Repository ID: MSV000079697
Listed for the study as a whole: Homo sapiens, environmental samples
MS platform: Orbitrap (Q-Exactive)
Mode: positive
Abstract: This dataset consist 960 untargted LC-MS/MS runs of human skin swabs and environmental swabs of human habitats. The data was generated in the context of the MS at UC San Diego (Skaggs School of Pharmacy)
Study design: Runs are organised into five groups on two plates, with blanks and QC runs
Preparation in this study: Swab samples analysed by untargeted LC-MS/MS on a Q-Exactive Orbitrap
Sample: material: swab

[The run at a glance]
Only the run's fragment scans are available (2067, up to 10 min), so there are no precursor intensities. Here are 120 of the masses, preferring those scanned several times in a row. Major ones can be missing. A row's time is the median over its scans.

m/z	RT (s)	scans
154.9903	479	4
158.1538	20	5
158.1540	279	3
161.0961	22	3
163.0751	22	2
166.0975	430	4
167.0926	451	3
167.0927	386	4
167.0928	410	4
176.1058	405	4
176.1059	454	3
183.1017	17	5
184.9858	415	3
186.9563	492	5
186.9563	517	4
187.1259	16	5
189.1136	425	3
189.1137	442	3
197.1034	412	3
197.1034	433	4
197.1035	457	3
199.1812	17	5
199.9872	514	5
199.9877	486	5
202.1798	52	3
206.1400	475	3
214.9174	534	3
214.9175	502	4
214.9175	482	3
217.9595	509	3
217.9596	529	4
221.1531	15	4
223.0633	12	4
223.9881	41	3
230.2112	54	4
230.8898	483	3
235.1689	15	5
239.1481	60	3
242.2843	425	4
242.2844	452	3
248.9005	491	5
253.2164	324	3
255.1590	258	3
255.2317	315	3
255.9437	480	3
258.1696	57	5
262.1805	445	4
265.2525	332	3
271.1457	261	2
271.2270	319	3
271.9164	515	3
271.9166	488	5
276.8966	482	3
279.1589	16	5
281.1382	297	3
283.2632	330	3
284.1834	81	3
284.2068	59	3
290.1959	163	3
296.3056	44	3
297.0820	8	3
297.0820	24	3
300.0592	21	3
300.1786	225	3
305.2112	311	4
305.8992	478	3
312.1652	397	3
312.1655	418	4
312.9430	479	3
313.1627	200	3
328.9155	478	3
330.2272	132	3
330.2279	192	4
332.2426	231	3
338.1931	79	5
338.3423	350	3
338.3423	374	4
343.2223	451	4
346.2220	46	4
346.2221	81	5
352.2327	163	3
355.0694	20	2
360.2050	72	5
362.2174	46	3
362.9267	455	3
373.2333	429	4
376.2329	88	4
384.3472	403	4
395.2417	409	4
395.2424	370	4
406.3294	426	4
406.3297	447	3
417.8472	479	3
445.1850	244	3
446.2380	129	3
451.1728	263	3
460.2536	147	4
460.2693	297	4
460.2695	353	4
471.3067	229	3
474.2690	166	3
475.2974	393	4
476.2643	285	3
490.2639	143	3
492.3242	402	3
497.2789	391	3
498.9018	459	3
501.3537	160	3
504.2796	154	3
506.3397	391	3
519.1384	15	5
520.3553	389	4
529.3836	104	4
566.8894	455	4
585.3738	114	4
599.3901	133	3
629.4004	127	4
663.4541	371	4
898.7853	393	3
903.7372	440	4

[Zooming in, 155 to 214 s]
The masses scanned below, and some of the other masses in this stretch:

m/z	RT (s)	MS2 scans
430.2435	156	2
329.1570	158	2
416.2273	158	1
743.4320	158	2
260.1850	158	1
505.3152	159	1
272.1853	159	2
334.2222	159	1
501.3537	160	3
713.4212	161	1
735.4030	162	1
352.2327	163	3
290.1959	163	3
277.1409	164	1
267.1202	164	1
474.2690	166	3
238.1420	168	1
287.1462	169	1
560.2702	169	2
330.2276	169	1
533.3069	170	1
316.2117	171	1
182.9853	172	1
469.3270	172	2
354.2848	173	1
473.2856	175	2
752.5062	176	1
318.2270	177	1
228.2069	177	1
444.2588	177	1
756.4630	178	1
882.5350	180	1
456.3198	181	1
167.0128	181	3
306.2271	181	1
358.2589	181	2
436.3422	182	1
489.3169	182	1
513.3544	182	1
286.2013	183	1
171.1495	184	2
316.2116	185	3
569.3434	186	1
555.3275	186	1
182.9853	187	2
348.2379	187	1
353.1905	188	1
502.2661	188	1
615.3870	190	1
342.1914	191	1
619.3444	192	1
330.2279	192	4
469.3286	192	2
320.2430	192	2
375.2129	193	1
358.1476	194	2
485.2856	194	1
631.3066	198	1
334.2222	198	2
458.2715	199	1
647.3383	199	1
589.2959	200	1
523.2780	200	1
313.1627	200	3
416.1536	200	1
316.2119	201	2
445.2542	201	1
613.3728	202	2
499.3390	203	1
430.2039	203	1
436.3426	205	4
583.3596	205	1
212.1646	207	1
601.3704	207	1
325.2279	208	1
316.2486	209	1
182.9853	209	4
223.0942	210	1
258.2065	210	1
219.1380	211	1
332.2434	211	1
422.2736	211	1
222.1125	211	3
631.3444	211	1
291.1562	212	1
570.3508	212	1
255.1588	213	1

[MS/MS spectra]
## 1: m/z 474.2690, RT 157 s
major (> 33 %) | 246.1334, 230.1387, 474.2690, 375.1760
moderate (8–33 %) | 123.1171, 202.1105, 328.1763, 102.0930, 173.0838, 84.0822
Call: Unassigned.

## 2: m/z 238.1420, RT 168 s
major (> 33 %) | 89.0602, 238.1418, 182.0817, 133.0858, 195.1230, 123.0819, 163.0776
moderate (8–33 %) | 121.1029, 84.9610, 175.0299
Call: Small ions: 89.0602 C4H9O2+. Often a marker: 89.0602 (polyethylene glycol unit); isomers are possible.

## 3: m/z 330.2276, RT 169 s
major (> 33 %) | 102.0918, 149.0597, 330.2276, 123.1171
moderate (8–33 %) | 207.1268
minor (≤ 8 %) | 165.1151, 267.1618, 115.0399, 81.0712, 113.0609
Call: Best ion formula, uncertain: C17H32NO5+. This scan alone may not settle the call.
Fragment ions:
  330.2276: C17H32NO5+ (precursor)
  149.0597: C9H9O2+
  115.0399: C5H7O3+
  113.0609: C6H9O2+

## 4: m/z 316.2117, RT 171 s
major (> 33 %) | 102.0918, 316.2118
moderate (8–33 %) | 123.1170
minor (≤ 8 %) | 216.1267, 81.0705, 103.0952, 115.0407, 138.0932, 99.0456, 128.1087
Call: C16H30NO5+; most likely C16H29NO5 as [M+H]+. No structure assigned. This scan alone may not settle the call.
Structure candidates for C16H29NO5 [M+H]+, most likely first:
  COC(=O)CCC(=O)OCCN1C(C)(C)CC(O)CC1(C)C (0.40)
  C=C(CC(=O)OC)OOCCN1C(C)(C)CC(O)CC1(C)C (0.04)
  other (0.56)
Fragment ions:
  316.2118: C16H30NO5+ (precursor)
  102.0918: C5H12NO+
  81.0705: C6H9+

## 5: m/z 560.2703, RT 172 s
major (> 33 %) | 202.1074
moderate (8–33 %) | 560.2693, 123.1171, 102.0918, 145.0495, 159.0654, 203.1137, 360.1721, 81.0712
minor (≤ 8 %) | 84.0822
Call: Small ions: 102.0918 C5H12NO+.

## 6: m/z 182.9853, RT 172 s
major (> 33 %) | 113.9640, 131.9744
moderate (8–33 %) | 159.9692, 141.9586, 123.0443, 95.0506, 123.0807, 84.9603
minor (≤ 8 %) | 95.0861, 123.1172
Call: Likely iron adduct ion: FeC5H7N2O2+. This scan alone may not settle the call.

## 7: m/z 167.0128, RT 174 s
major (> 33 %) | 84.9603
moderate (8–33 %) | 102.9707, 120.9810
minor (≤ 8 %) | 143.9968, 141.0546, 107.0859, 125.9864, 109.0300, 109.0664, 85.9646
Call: Reads as inorganic or metal-containing ion.

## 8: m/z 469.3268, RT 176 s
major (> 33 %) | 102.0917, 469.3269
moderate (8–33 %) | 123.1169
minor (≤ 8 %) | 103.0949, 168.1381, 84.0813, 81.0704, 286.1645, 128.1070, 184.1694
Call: Best ion formula, uncertain: C25H45N2O6+.
Fragment ions:
  469.3269: C25H45N2O6+ (precursor)
  286.1645: C14H24NO5+
  168.1381: C10H18NO+
  128.1070: C7H14NO+
  102.0917: C5H12NO+
  84.0813: C5H10N+
  81.0704: C6H9+

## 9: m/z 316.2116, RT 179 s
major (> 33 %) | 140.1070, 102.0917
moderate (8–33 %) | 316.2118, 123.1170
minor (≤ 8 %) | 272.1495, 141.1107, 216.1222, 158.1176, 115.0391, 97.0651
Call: Best ion formula, uncertain: C16H30NO5+. This scan alone may not settle the call.
Fragment ions:
  316.2118: C16H30NO5+ (precursor)
  272.1495: C13H22NO5+ loss of C3H8
  140.1070: C8H14NO+
  102.0917: C5H12NO+

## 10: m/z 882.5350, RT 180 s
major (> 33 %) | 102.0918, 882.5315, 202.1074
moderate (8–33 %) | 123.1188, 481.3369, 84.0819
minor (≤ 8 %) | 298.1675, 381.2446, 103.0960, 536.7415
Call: Small ions: 102.0918 C5H12NO+, 84.0819 C5H10N+. Often a marker: 84.0819 (lysine or pipecolate immonium); isomers are possible.

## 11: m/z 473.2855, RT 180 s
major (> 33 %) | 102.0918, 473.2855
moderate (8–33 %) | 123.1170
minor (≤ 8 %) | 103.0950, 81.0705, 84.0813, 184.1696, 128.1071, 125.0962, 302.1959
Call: Best ion formula, uncertain: C23H41N2O8+.
Fragment ions:
  473.2855: C23H41N2O8+ (precursor)
  184.1696: C11H22NO+
  128.1071: C7H14NO+
  102.0918: C5H12NO+
  84.0813: C5H10N+
  81.0705: C6H9+

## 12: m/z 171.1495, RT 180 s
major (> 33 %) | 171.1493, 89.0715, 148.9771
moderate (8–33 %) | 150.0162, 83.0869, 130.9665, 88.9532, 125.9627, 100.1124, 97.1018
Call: C9H19N2O+; most likely C9H18N2O as [M+H]+. No structure assigned.

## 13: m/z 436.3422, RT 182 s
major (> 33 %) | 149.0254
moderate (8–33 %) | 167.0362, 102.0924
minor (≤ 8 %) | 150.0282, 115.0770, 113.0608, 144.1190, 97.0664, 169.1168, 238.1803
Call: Composition C26H46NO4+; not identified further. This scan alone may not settle the call.

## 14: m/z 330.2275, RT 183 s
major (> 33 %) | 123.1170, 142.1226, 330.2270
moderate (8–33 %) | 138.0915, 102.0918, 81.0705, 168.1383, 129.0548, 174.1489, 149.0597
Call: Best ion formula, uncertain: C17H32NO5+. This scan alone may not settle the call.
Fragment ions:
  330.2270: C17H32NO5+ (precursor)
  174.1489: C9H20NO2+
  168.1383: C10H18NO+
  149.0597: C9H9O2+
  142.1226: C8H16NO+
  138.0915: C8H12NO+
  129.0548: C6H9O3+
  102.0918: C5H12NO+
  81.0705: C6H9+

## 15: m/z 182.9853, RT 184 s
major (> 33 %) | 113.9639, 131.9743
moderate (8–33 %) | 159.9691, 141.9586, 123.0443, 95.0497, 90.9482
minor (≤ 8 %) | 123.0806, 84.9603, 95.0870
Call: Likely iron adduct ion: FeC5H7N2O2+. This scan alone may not settle the call.

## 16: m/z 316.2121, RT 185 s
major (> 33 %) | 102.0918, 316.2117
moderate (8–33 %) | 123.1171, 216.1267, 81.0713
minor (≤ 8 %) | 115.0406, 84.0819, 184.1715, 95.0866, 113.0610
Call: Composition C16H30NO5+; not identified further. This scan alone may not settle the call.
Fragment ions:
  316.2117: C16H30NO5+ (precursor)
  102.0918: C5H12NO+
  84.0819: C5H10N+

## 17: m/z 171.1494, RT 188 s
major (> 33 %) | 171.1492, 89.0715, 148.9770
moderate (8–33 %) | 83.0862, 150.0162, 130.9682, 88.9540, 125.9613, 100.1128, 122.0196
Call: C9H19N2O+; most likely C9H18N2O as [M+H]+. No structure assigned.

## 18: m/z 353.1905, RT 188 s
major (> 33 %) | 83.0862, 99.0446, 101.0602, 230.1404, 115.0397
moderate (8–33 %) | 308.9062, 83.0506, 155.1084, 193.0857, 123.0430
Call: Small ions: 115.0397 C5H7O3+, 101.0602 C5H9O2+, 99.0446 C5H7O2+, 83.0862 C6H11+.

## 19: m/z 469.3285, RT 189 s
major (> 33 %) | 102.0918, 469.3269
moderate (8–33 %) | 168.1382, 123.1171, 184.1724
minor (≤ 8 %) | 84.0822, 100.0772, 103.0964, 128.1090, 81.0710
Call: Best ion formula, uncertain: C25H45N2O6+.
Fragment ions:
  469.3269: C25H45N2O6+ (precursor)
  168.1382: C10H18NO+
  102.0918: C5H12NO+
  81.0710: C6H9+

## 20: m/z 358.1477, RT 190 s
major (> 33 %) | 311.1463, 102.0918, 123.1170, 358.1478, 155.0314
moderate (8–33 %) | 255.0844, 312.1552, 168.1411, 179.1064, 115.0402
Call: Candidate ion formulas, none certain: C20H24NO3S+, score 0.52; C14H25NNaO8+, score 0.22. If right, neutral C20H23NO3S, [M+H]+. If C20H24NO3S+: peaks explained: 255.0844 C16H15OS+, 179.1064 C11H15O2+, 115.0402 C5H7O3+, 102.0918 C5H12NO+.

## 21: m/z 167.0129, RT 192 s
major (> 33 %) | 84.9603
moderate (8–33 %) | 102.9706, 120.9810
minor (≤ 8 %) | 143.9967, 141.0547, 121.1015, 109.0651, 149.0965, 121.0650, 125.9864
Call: Reads as inorganic or metal-containing ion.

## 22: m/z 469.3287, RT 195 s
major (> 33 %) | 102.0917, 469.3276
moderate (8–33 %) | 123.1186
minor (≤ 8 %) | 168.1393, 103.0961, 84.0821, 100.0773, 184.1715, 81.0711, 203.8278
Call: Small ions: 168.1393 C10H18NO+, 102.0917 C5H12NO+.

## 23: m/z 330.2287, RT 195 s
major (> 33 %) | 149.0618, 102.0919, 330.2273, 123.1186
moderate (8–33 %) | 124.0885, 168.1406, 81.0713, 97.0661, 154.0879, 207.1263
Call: Best ion formula, uncertain: C17H32NO5+. This scan alone may not settle the call.

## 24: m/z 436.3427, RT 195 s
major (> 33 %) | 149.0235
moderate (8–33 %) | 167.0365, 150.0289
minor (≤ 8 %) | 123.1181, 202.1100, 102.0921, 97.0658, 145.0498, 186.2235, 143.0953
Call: C26H46NO4+; most likely C26H42O4 as [M+NH4]+. No structure assigned. Class: Benzene and substituted derivatives.
Structure candidates for C26H42O4 [M+NH4]+, most likely first:
  Dinonyl phthalate, CCCCCCCCCOC(=O)c1ccccc1C(=O)OCCCCCCCCC (0.10)
  dinonan-2-yl benzene-1,3-dicarboxylate, CCCCCCCC(C)OC(=O)c1cccc(C(=O)OC(C)CCCCCCC)c1 (0.03)
  Di(2,6-dimethyl-4-heptyl) phthalate, CC(C)CC(CC(C)C)OC(=O)c1ccccc1C(=O)OC(CC(C)C)CC(C)C (0.03)
  other (0.84)
Fragment ions:
  149.0235: C8H5O3+

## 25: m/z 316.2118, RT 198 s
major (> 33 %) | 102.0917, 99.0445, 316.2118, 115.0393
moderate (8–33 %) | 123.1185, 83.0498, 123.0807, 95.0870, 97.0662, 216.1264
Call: Best ion formula, uncertain: C16H30NO5+.
Fragment ions:
  316.2118: C16H30NO5+ (precursor)
  123.0807: C8H11O+
  115.0393: C5H7O3+
  99.0445: C5H7O2+
  83.0498: C5H7O+

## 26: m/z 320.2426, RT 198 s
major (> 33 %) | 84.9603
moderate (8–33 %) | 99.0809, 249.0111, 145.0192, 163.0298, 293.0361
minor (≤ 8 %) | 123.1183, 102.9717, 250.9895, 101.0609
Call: Best ion formula, uncertain: C16H34NO5+. This scan alone may not settle the call. Some main peaks are unassigned, so the spectrum may be mixed.

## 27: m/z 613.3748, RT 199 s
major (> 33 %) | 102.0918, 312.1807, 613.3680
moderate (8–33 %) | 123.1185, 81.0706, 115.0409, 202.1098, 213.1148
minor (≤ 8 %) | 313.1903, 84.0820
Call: Small ions: 102.0918 C5H12NO+, 81.0706 C6H9+.

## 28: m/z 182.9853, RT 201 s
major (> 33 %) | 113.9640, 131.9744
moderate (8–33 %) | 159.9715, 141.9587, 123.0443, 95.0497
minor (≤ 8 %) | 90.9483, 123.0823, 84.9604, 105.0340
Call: Reads as inorganic or metal-containing ion.

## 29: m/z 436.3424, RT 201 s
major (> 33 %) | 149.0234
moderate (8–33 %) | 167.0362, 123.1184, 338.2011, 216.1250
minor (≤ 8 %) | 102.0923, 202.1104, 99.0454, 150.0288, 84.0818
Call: Composition C26H46NO4+; not identified further. Class: Benzene and substituted derivatives. This scan alone may not settle the call.
Structure candidates for C26H42O4 [M+NH4]+, most likely first:
  Dinonyl phthalate, CCCCCCCCCOC(=O)c1ccccc1C(=O)OCCCCCCCCC (0.20)
  2-octadecoxycarbonylbenzoic acid, CCCCCCCCCCCCCCCCCCOC(=O)c1ccccc1C(=O)O (0.07)
  2-(16-methylheptadecan-7-yloxycarbonyl)benzoic acid, CCCCCCC(CCCCCCCCC(C)C)OC(=O)c1ccccc1C(=O)O (0.05)
  Octyl decyl phthalate, CCCCCCCCCCOC(=O)c1ccccc1C(=O)OCCCCCCCC (0.03)
  2-(16-methylheptadecan-5-yloxycarbonyl)benzoic acid, CCCCC(CCCCCCCCCCC(C)C)OC(=O)c1ccccc1C(=O)O (0.03)
  other (0.62)
Fragment ions:
  149.0234: C8H5O3+

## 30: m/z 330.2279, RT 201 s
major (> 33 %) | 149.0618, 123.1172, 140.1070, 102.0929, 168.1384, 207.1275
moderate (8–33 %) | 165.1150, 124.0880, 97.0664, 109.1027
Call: Composition C17H32NO5+; not identified further. This scan alone may not settle the call.

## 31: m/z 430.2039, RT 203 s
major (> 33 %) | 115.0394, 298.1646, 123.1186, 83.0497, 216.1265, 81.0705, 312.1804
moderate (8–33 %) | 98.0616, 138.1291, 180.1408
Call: Best ion formula, uncertain: C18H33NNaO9+. This ion alone may not settle the call.
Fragment ions:
  298.1646: C13H25NNaO5+
  138.1291: C9H16N+
  115.0394: C5H7O3+
  83.0497: C5H7O+
  81.0705: C6H9+

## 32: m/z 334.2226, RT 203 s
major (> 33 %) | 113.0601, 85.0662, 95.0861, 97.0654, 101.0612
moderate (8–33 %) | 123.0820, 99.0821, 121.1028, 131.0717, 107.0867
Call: Best ion formula, uncertain: C16H32NO6+. This ion alone may not settle the call.
Fragment ions:
  131.0717: C6H11O3+
  113.0601: C6H9O2+
  107.0867: C8H11+
  97.0654: C6H9O+
  95.0861: C7H11+

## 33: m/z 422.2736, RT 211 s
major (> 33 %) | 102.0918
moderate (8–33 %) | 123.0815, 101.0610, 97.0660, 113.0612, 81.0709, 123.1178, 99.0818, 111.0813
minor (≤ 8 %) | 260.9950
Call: Candidate ion formulas, none certain: C20H40NO8+, score 0.18; C24H40NO3S+, score 0.09. Small ions: 123.0815 C8H11O+, 111.0813 C7H11O+, 102.0918 C5H12NO+, 97.0660 C6H9O+, 81.0709 C6H9+.

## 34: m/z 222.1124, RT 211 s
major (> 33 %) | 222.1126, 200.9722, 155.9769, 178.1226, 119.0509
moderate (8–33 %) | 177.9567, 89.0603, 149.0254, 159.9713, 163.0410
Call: Best ion formula, uncertain: C12H16NO3+. Some main peaks are unassigned, so the spectrum may be mixed.

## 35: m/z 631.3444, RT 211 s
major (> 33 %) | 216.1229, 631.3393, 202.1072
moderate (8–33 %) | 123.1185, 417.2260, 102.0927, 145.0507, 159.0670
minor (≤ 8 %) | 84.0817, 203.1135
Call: Small ions: 84.0817 C5H10N+.

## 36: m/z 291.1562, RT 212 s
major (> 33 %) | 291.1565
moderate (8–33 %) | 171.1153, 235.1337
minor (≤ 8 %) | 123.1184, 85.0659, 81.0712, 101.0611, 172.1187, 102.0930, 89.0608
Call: Best ion formula, uncertain: C15H24NaO4+.
Structure candidates for C15H24O4 [M+Na]+, most likely first:
  C=C(CCOC(C)=O)C1CCC(C)(OC(C)=O)C1C (in silico) (0.13)
  other (0.87)
Fragment ions:
  291.1565: C15H24NaO4+ (precursor)
  235.1337: C14H19O3+
  85.0659: C5H9O+

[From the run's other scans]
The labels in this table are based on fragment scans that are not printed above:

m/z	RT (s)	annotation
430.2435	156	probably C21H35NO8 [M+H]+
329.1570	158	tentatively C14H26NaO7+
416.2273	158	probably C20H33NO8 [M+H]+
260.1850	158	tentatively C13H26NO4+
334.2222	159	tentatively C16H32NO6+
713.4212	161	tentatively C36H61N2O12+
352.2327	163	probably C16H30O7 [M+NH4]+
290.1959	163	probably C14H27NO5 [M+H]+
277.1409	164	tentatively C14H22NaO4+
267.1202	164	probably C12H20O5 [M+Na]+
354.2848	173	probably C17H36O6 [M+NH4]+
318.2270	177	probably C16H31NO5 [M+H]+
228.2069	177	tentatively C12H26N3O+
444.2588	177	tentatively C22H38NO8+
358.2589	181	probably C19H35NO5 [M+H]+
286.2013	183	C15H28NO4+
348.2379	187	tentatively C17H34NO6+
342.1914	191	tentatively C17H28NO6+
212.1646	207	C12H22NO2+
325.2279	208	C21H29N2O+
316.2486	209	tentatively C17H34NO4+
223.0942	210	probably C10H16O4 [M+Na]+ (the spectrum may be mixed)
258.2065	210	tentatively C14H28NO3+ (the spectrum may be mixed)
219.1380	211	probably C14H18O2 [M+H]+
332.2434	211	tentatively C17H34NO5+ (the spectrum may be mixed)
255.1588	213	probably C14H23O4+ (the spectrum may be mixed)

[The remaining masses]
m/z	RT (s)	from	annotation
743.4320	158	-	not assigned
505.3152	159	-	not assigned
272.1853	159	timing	probably [M+H-H2O]+ of the molecule that gives 290.1959 (C14H27NO5)
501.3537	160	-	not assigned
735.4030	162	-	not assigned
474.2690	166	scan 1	not assigned
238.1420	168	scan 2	not assigned
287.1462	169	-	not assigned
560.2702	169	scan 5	not assigned
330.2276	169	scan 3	tentatively C17H32NO5+
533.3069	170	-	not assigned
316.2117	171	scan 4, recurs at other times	probably C16H29NO5 [M+H]+ (perhaps background, or a peak's tail)
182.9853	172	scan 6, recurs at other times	probably an iron adduct ion (perhaps background, or a peak's tail)
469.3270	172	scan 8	tentatively C25H45N2O6+
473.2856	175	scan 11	tentatively C23H41N2O8+
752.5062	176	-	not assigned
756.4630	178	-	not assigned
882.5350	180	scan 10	not assigned
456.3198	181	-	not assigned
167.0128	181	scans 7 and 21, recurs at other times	probably an inorganic or metal-containing ion (perhaps background, or a peak's tail)
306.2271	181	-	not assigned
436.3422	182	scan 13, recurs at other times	probably C26H46NO4+ (perhaps background, or a peak's tail)
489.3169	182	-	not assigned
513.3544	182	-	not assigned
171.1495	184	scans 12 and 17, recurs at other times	probably C9H18N2O [M+H]+ (perhaps background, or a peak's tail)
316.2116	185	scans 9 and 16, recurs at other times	tentatively C16H30NO5+ (perhaps background, or a peak's tail)
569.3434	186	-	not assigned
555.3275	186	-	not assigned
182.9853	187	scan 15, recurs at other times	probably an iron adduct ion (perhaps background, or a peak's tail)
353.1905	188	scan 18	not assigned
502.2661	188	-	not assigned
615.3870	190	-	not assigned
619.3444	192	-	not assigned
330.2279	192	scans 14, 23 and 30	tentatively C17H32NO5+
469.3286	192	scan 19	tentatively C25H45N2O6+
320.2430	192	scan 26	tentatively C16H34NO5+ (the spectrum may be mixed)
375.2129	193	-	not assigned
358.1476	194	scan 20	not assigned
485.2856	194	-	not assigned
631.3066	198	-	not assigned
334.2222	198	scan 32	tentatively C16H32NO6+
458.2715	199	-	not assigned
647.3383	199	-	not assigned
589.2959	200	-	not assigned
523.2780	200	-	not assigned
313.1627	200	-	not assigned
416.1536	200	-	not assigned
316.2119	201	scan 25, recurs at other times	tentatively C16H30NO5+ (perhaps background, or a peak's tail)
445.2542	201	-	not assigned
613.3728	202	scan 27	not assigned
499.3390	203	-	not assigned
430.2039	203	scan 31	tentatively C18H33NNaO9+
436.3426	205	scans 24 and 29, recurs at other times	probably C26H42O4 [M+NH4]+ (perhaps background, or a peak's tail)
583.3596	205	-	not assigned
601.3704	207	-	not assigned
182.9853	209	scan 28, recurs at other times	probably an inorganic or metal-containing ion (perhaps background, or a peak's tail)
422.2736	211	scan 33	not assigned
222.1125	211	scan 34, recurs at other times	tentatively C12H16NO3+ (the spectrum may be mixed) (perhaps background, or a peak's tail)
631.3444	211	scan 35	not assigned
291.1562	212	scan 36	tentatively C15H24NaO4+
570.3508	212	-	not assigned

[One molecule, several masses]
- At 163 s, 2 masses probably come from one molecule, C14H27NO5: 290.1959 [M+H]+ and 272.1853 [M+H-H2O]+.